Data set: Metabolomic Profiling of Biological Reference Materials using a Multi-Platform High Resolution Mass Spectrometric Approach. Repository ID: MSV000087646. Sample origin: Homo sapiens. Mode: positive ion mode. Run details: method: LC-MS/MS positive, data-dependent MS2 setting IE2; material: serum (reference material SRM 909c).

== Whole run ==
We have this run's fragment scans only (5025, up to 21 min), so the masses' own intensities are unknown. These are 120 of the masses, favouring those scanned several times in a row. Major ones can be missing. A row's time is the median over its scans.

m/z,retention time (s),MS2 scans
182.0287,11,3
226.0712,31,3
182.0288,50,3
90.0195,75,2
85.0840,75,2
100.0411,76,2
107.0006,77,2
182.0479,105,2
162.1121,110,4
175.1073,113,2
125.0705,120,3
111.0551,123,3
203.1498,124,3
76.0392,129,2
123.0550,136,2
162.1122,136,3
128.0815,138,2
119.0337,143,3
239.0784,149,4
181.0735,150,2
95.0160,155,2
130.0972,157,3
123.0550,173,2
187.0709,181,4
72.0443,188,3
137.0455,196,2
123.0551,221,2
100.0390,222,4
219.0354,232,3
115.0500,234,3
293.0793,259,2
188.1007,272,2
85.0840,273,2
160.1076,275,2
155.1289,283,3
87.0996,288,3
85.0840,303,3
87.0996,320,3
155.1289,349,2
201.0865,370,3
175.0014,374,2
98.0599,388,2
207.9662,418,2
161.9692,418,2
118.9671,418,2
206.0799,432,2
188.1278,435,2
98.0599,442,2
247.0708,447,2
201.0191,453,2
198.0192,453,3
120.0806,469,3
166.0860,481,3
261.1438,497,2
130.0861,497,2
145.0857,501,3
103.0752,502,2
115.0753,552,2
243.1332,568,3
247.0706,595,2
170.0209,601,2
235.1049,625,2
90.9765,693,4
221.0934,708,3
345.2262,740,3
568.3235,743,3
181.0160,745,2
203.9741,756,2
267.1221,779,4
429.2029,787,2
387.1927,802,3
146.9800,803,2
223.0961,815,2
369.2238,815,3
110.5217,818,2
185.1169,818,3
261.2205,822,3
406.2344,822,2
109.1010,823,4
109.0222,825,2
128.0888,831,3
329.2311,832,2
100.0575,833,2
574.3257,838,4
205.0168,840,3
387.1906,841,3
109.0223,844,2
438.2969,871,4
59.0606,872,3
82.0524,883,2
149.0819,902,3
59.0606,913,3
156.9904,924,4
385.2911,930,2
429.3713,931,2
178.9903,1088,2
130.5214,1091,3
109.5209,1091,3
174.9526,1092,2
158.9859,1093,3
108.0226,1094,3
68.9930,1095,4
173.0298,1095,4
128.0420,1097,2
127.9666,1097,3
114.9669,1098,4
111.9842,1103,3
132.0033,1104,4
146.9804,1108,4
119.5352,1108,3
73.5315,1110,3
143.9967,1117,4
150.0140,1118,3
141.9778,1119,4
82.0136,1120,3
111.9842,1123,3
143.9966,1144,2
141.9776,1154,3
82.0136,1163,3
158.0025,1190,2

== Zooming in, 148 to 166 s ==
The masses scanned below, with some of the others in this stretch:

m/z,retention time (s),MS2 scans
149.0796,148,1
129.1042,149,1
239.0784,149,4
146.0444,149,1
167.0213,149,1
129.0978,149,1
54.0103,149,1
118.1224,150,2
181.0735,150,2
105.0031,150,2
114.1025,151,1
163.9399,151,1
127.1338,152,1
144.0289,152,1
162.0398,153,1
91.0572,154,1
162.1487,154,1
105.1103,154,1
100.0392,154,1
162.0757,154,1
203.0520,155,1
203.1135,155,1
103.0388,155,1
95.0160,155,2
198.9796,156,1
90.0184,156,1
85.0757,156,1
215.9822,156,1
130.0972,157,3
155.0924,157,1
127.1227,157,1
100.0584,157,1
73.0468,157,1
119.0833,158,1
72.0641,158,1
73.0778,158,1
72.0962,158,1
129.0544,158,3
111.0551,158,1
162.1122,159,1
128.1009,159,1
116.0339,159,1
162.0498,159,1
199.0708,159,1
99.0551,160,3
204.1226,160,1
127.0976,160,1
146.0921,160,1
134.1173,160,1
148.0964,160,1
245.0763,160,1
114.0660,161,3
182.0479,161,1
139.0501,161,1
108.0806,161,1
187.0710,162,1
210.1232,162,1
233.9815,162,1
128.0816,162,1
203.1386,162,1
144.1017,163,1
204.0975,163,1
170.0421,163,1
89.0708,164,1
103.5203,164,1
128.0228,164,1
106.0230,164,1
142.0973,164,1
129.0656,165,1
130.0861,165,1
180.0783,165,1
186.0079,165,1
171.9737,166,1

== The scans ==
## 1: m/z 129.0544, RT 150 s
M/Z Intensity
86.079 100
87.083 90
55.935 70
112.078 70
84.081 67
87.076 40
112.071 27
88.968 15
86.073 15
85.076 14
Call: Not annotated.

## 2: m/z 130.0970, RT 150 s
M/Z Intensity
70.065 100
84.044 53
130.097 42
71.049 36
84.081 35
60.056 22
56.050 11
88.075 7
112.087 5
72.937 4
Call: The ion is C5H12N3O+. (p = 0.98).
Peak formulas, by exact mass: 56.050: C3H6N+ (loss of C2H6N2O); 70.065: C4H8N+ (loss of CH4N2O); 71.049: C4H7O+ (loss of CH5N3); 84.044: C4H6NO+ (loss of CH6N2); 88.075: C4H10NO+ (loss of CH2N2); 112.087: C5H10N3+ (loss of H2O); 130.097: precursor
Candidates for C5H11N3O [M+H]+, with the chance of each: 4-guanidinobutanal, N=C(N)NCCCC=O (0.24); 2-hydroxypyrrolidine-1-carboximidamide, N=C(N)N1CCCC1O (0.04); other (0.72)

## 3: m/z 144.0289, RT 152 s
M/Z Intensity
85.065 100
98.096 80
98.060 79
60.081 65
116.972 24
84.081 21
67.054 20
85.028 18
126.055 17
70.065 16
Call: Small ions: 85.028 C4H5O2+. Commonly read as 85.028 (the acylcarnitine marker), though other structures fit.

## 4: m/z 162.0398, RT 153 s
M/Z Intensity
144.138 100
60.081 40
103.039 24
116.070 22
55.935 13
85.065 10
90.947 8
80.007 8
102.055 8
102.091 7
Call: Small ions: 103.039 C4H7O3+, 102.055 C4H8NO2+.

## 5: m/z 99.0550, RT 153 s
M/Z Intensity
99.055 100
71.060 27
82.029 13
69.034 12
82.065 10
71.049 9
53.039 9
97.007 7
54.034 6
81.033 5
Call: The ion is C4H7N2O+.

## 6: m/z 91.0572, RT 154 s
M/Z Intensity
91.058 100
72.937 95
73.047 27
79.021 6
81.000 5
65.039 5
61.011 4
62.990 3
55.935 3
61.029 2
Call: Precursor loses H2O to 73.047.

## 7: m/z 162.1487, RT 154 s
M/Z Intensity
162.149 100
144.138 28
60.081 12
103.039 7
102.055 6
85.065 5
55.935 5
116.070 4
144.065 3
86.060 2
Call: Best ion formula, uncertain: C8H20NO2+. (p = 0.66).
Peak formulas, by exact mass: 60.081: C3H10N+; 85.065: C5H9O+; 86.060: C4H8NO+; 144.138: C8H18NO+ (loss of H2O); 162.149: precursor

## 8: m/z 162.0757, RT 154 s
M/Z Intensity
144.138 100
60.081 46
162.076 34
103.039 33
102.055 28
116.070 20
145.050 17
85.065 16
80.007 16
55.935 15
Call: Likely formula C6H11NO4 ([M+H]+, ion C6H12NO4+). (p = 0.83).
Peak formulas, by exact mass: 60.081: C3H10N+; 85.065: C5H9O+ (loss of CH3NO3); 102.055: C4H8NO2+ (loss of C2H4O2); 103.039: C4H7O3+ (loss of C2H5NO); 116.070: C5H10NO2+ (loss of CH2O2); 145.050: C6H9O4+ (loss of NH3); 162.076: precursor
Candidates for C6H11NO4 [M+H]+, with the chance of each: N-acetyl-threonine, CC(=O)NC(C(=O)O)C(C)O (0.06); O-acetyl-threonine, CC(=O)OC(C)C(N)C(=O)O (0.05); O-Acetyl-L-homoserine, CC(=O)OCCC(N)C(=O)O (0.03); other (0.86)

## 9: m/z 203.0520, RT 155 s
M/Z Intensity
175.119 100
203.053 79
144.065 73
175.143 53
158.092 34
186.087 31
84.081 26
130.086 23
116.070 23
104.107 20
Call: Unassigned.

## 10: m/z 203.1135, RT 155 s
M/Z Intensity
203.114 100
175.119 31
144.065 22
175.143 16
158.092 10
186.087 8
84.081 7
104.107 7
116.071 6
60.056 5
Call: The ion is C7H15N4O3+. (p = 1.00). Class: Carboxylic acids and derivatives.
Peak formulas, by exact mass: 84.081: C5H10N+; 104.107: C5H14NO+ (loss of C2HN3O2); 116.071: C5H10NO2+ (loss of C2H5N3O); 144.065: C6H10NO3+ (loss of CH5N3); 158.092: C6H12N3O2+ (loss of CH3NO); 175.119: C6H15N4O2+ (loss of CO); 186.087: C7H12N3O3+ (loss of NH3); 203.114: precursor

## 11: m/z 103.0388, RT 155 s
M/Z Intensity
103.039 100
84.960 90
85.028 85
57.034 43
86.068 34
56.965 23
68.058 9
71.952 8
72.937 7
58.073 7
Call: Likely formula C4H6O3 ([M+H]+, ion C4H7O3+).

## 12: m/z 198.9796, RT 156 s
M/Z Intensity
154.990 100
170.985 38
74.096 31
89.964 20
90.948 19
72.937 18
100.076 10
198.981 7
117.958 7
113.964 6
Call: Reads as inorganic or metal-containing ion. (p = 0.80)

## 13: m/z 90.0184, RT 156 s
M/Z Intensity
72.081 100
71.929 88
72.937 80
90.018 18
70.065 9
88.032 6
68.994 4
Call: Best ion formula, uncertain: C2H4NO3+. Some main peaks are unassigned, so the spectrum may be mixed.

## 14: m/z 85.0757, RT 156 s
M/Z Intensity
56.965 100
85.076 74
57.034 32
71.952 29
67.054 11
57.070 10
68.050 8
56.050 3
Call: Small ions: 68.050 C4H6N+, 57.070 C4H9+.

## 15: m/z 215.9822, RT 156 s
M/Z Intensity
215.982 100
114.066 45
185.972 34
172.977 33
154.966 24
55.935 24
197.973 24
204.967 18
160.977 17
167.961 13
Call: Reads as inorganic or metal-containing ion. (p = 0.80)

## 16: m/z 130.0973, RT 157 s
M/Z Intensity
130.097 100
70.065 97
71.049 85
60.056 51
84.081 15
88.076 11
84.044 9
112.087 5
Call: The ion is C5H12N3O+. (p = 1.00).
Peak formulas, by exact mass: 70.065: C4H8N+ (loss of CH4N2O); 71.049: C4H7O+ (loss of CH5N3); 84.044: C4H6NO+ (loss of CH6N2); 88.076: C4H10NO+ (loss of CH2N2); 112.087: C5H10N3+ (loss of H2O); 130.097: precursor

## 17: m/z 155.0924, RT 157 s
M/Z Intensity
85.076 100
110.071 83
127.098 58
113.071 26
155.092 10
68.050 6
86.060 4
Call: Likely formula C6H10N4O ([M+H]+, ion C6H11N4O+). (p = 0.73).
Peak formulas, by exact mass: 68.050: C4H6N+ (loss of C2H5N3O); 85.076: C4H9N2+ (loss of C2H2N2O); 86.060: C4H8NO+ (loss of C2H3N3); 110.071: C5H8N3+ (loss of CH3NO); 113.071: C5H9N2O+ (loss of CH2N2); 127.098: C5H11N4+ (loss of CO); 155.092: precursor

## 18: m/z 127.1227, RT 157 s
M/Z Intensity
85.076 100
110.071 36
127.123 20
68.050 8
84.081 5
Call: Likely N,N'-Diisopropylcarbodiimide, CC(C)N=C=NC(C)C (C7H14N2, [M+H]+). (p = 0.72). Class: Organonitrogen compounds.
Peak formulas, by exact mass: 68.050: C4H6N+ (loss of C3H9N); 84.081: C5H10N+ (loss of C2H5N); 85.076: C4H9N2+ (loss of C3H6); 127.123: precursor
Candidates for C7H14N2 [M+H]+, with the chance of each: N,N'-Diisopropylcarbodiimide, CC(C)N=C=NC(C)C (0.72); other (0.28)

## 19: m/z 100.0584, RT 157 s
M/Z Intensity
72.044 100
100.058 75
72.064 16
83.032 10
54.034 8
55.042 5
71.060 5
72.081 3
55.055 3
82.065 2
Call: The ion is C4H7N2O+. What was isolated is the M+1 isotope of that ion. (p = 0.95)

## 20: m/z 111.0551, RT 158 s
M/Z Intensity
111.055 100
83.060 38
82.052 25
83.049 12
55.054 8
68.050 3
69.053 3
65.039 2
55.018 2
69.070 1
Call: Likely Imidazole-4-acetaldehyde, O=CCc1c[nH]cn1 (C5H6N2O, [M+H]+). (p = 0.72).
Peak formulas, by exact mass: 55.018: C3H3O+ (loss of C2H4N2); 55.054: C4H7+ (loss of CN2O); 68.050: C4H6N+ (loss of HNCO); 83.060: C4H7N2+ (loss of CO); 111.055: precursor
Candidates for C5H6N2O [M+H]+, with the chance of each: Imidazole-4-acetaldehyde, O=CCc1c[nH]cn1 (0.72); other (0.28)

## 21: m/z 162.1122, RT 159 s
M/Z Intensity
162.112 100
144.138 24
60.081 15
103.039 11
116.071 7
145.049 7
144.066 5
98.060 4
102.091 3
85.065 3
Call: The ion is C7H16NO3+. (p = 0.99).
Peak formulas, by exact mass: 60.081: C3H10N+; 85.065: C5H9O+ (loss of C2H7NO2); 98.060: C5H8NO+; 102.091: C5H12NO+ (loss of C2H4O2); 103.039: C4H7O3+ (loss of C3H9N); 116.071: C5H10NO2+ (loss of C2H6O); 162.112: precursor

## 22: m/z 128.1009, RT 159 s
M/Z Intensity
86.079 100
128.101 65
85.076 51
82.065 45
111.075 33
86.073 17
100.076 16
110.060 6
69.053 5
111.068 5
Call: The ion is C5H11N4+. What was isolated is the M+1 isotope of that ion.

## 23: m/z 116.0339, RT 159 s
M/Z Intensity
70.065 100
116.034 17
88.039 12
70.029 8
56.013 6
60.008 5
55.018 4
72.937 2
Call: The ion is C4H6NO3+. Another ion of the same compound would help confirm this. Some main peaks are unassigned, so the spectrum may be mixed.

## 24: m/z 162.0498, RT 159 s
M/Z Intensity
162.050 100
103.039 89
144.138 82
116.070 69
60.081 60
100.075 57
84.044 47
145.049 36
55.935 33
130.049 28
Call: Best ion formula, uncertain: C4H8N3O4+. May be an in-source fragment.

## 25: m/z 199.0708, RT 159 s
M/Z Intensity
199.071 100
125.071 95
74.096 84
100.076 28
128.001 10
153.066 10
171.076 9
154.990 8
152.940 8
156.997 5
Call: The ion is C8H11N2O4+. (p = 0.99).
Peak formulas, by exact mass: 100.076: C5H10NO+ (loss of C3HNO3); 125.071: C6H9N2O+ (loss of C2H2O3); 153.066: C7H9N2O2+ (loss of CH2O2); 171.076: C7H11N2O3+ (loss of CO); 199.071: precursor

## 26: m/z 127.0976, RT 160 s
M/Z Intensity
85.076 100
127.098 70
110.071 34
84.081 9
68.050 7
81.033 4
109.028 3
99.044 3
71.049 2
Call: The ion is C5H11N4+. (p = 1.00). Class: Organonitrogen compounds.
Peak formulas, by exact mass: 68.050: C4H6N+ (loss of CH5N3); 85.076: C4H9N2+ (loss of CH2N2); 110.071: C5H8N3+ (loss of NH3); 127.098: precursor

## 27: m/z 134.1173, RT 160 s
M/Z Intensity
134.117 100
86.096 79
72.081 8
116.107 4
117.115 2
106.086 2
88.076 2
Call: The ion is C6H16NO2+. (p = 1.00). Class: Organonitrogen compounds.
Peak formulas, by exact mass: 72.081: C4H10N+ (loss of C2H6O2); 86.096: C5H12N+ (loss of CH4O2); 116.107: C6H14NO+ (loss of H2O); 134.117: precursor

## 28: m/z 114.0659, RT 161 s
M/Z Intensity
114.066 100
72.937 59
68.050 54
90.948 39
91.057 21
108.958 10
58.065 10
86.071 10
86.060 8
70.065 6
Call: Best ion formula, uncertain: C4H8N3O+.

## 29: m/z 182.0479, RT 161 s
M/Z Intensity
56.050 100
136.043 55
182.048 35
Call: Likely methionine sulfone, CS(=O)(=O)CCC(N)C(=O)O or a close isomer (C5H11NO4S, [M+H]+). (p = 0.72). Class: Carboxylic acids and derivatives.
Peak formulas, by exact mass: 56.050: C3H6N+; 136.043: C4H10NO2S+ (loss of CH2O2); 182.048: precursor
Candidates for C5H11NO4S [M+H]+, with the chance of each: methionine sulfone, CS(=O)(=O)CCC(N)C(=O)O (0.43); other (0.57)

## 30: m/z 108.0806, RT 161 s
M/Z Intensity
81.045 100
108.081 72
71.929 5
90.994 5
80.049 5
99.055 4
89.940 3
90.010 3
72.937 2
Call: The ion is C7H10N+. Another ion of the same compound would help confirm this.

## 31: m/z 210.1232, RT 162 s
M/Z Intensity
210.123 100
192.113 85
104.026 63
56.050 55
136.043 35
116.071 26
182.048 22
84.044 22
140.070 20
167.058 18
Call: The ion is C10H16N3O2+. (p = 0.94).
Peak formulas, by exact mass: 56.050: C3H6N+; 84.044: C4H6NO+; 104.026: C7H4O+•; 116.071: C5H10NO2+ (loss of C5H6N2); 140.070: C7H10NO2+ (loss of C3H6N2); 192.113: C10H14N3O+ (loss of H2O); 210.123: precursor

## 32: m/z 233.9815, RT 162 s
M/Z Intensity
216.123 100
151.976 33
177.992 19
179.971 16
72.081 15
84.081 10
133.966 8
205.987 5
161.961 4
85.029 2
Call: Reads as metal adduct ion. (p = 0.51)

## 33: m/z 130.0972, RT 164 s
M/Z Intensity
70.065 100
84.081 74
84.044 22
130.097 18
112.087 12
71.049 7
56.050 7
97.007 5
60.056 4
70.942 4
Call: The ion is C5H12N3O+. (p = 0.98).
Peak formulas, by exact mass: 56.050: C3H6N+ (loss of C2H6N2O); 70.065: C4H8N+ (loss of CH4N2O); 71.049: C4H7O+ (loss of CH5N3); 84.044: C4H6NO+ (loss of CH6N2); 112.087: C5H10N3+ (loss of H2O); 130.097: precursor
Candidates for C5H11N3O [M+H]+, with the chance of each: 4-guanidinobutanal, N=C(N)NCCCC=O (0.24); 2-hydroxypyrrolidine-1-carboximidamide, N=C(N)N1CCCC1O (0.04); other (0.72)

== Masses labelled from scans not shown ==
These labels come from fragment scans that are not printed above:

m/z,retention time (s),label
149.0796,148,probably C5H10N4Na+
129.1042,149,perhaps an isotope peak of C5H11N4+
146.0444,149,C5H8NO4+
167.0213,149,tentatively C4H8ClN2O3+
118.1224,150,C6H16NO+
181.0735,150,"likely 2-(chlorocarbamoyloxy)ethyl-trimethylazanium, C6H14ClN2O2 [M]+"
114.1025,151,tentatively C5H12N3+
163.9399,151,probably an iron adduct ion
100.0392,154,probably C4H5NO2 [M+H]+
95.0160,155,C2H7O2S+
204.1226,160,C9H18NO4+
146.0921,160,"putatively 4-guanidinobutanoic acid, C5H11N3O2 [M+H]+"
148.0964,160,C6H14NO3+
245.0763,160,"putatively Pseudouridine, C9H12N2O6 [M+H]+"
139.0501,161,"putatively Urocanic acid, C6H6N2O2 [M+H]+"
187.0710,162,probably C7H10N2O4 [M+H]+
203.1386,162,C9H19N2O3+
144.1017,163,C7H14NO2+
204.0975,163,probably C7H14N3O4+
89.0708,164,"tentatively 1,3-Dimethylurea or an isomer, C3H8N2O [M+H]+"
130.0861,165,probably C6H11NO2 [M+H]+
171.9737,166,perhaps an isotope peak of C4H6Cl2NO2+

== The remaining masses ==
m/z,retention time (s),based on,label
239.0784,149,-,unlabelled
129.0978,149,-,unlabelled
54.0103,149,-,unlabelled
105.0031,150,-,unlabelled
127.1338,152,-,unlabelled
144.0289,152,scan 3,unlabelled
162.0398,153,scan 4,unlabelled
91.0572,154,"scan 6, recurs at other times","unlabelled (perhaps background, or a peak's tail)"
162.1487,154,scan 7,tentatively C8H20NO2+
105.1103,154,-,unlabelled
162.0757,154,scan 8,probably C6H11NO4 [M+H]+
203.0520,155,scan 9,unlabelled
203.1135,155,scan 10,C7H15N4O3+
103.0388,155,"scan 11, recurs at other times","probably C4H6O3 [M+H]+ (perhaps background, or a peak's tail)"
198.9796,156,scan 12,probably an inorganic or metal-containing ion
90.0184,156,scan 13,tentatively C2H4NO3+ (the spectrum may be mixed)
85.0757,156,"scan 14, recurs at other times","unlabelled (perhaps background, or a peak's tail)"
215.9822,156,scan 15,probably an inorganic or metal-containing ion
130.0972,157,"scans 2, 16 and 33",C5H12N3O+
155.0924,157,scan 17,probably C6H10N4O [M+H]+
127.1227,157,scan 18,"likely N,N'-Diisopropylcarbodiimide, C7H14N2 [M+H]+, usually a lab contaminant"
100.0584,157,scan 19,perhaps an isotope peak of C4H7N2O+
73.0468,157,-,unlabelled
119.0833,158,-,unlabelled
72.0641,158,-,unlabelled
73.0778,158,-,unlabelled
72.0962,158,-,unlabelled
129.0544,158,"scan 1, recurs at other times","unlabelled (perhaps background, or a peak's tail)"
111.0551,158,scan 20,"likely Imidazole-4-acetaldehyde, C5H6N2O [M+H]+"
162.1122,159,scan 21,C7H16NO3+
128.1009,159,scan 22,perhaps an isotope peak of C5H11N4+
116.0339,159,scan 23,probably C4H6NO3+ (the spectrum may be mixed)
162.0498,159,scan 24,tentatively C4H8N3O4+
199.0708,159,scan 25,C8H11N2O4+
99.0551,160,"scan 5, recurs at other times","probably C4H7N2O+ (perhaps background, or a peak's tail)"
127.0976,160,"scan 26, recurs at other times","C5H11N4+ (perhaps background, or a peak's tail)"
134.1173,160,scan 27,C6H16NO2+
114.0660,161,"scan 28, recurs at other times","tentatively C4H8N3O+ (perhaps background, or a peak's tail)"
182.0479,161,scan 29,"likely methionine sulfone or an isomer, C5H11NO4S [M+H]+"
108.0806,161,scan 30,probably C7H10N+
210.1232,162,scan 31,C10H16N3O2+
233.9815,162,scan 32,probably a metal adduct ion
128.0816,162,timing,probably [M+NH4]+ of the molecule that gives 111.0551 (likely Imidazole-4-acetaldehyde)
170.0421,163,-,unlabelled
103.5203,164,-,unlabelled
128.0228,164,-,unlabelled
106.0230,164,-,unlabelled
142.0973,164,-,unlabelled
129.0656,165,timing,probably [M+H-NH3]+ of the molecule that gives 146.0921 (putatively 4-guanidinobutanoic acid)
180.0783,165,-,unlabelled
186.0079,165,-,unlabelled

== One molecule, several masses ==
- At 158 s, 2 masses probably come from one molecule, likely Imidazole-4-acetaldehyde (C5H6N2O): 111.0551 [M+H]+ and 128.0816 [M+NH4]+.
- At 160 s, 2 masses probably come from one molecule, putatively 4-guanidinobutanoic acid (C5H11N3O2): 146.0921 [M+H]+ and 129.0656 [M+H-NH3]+.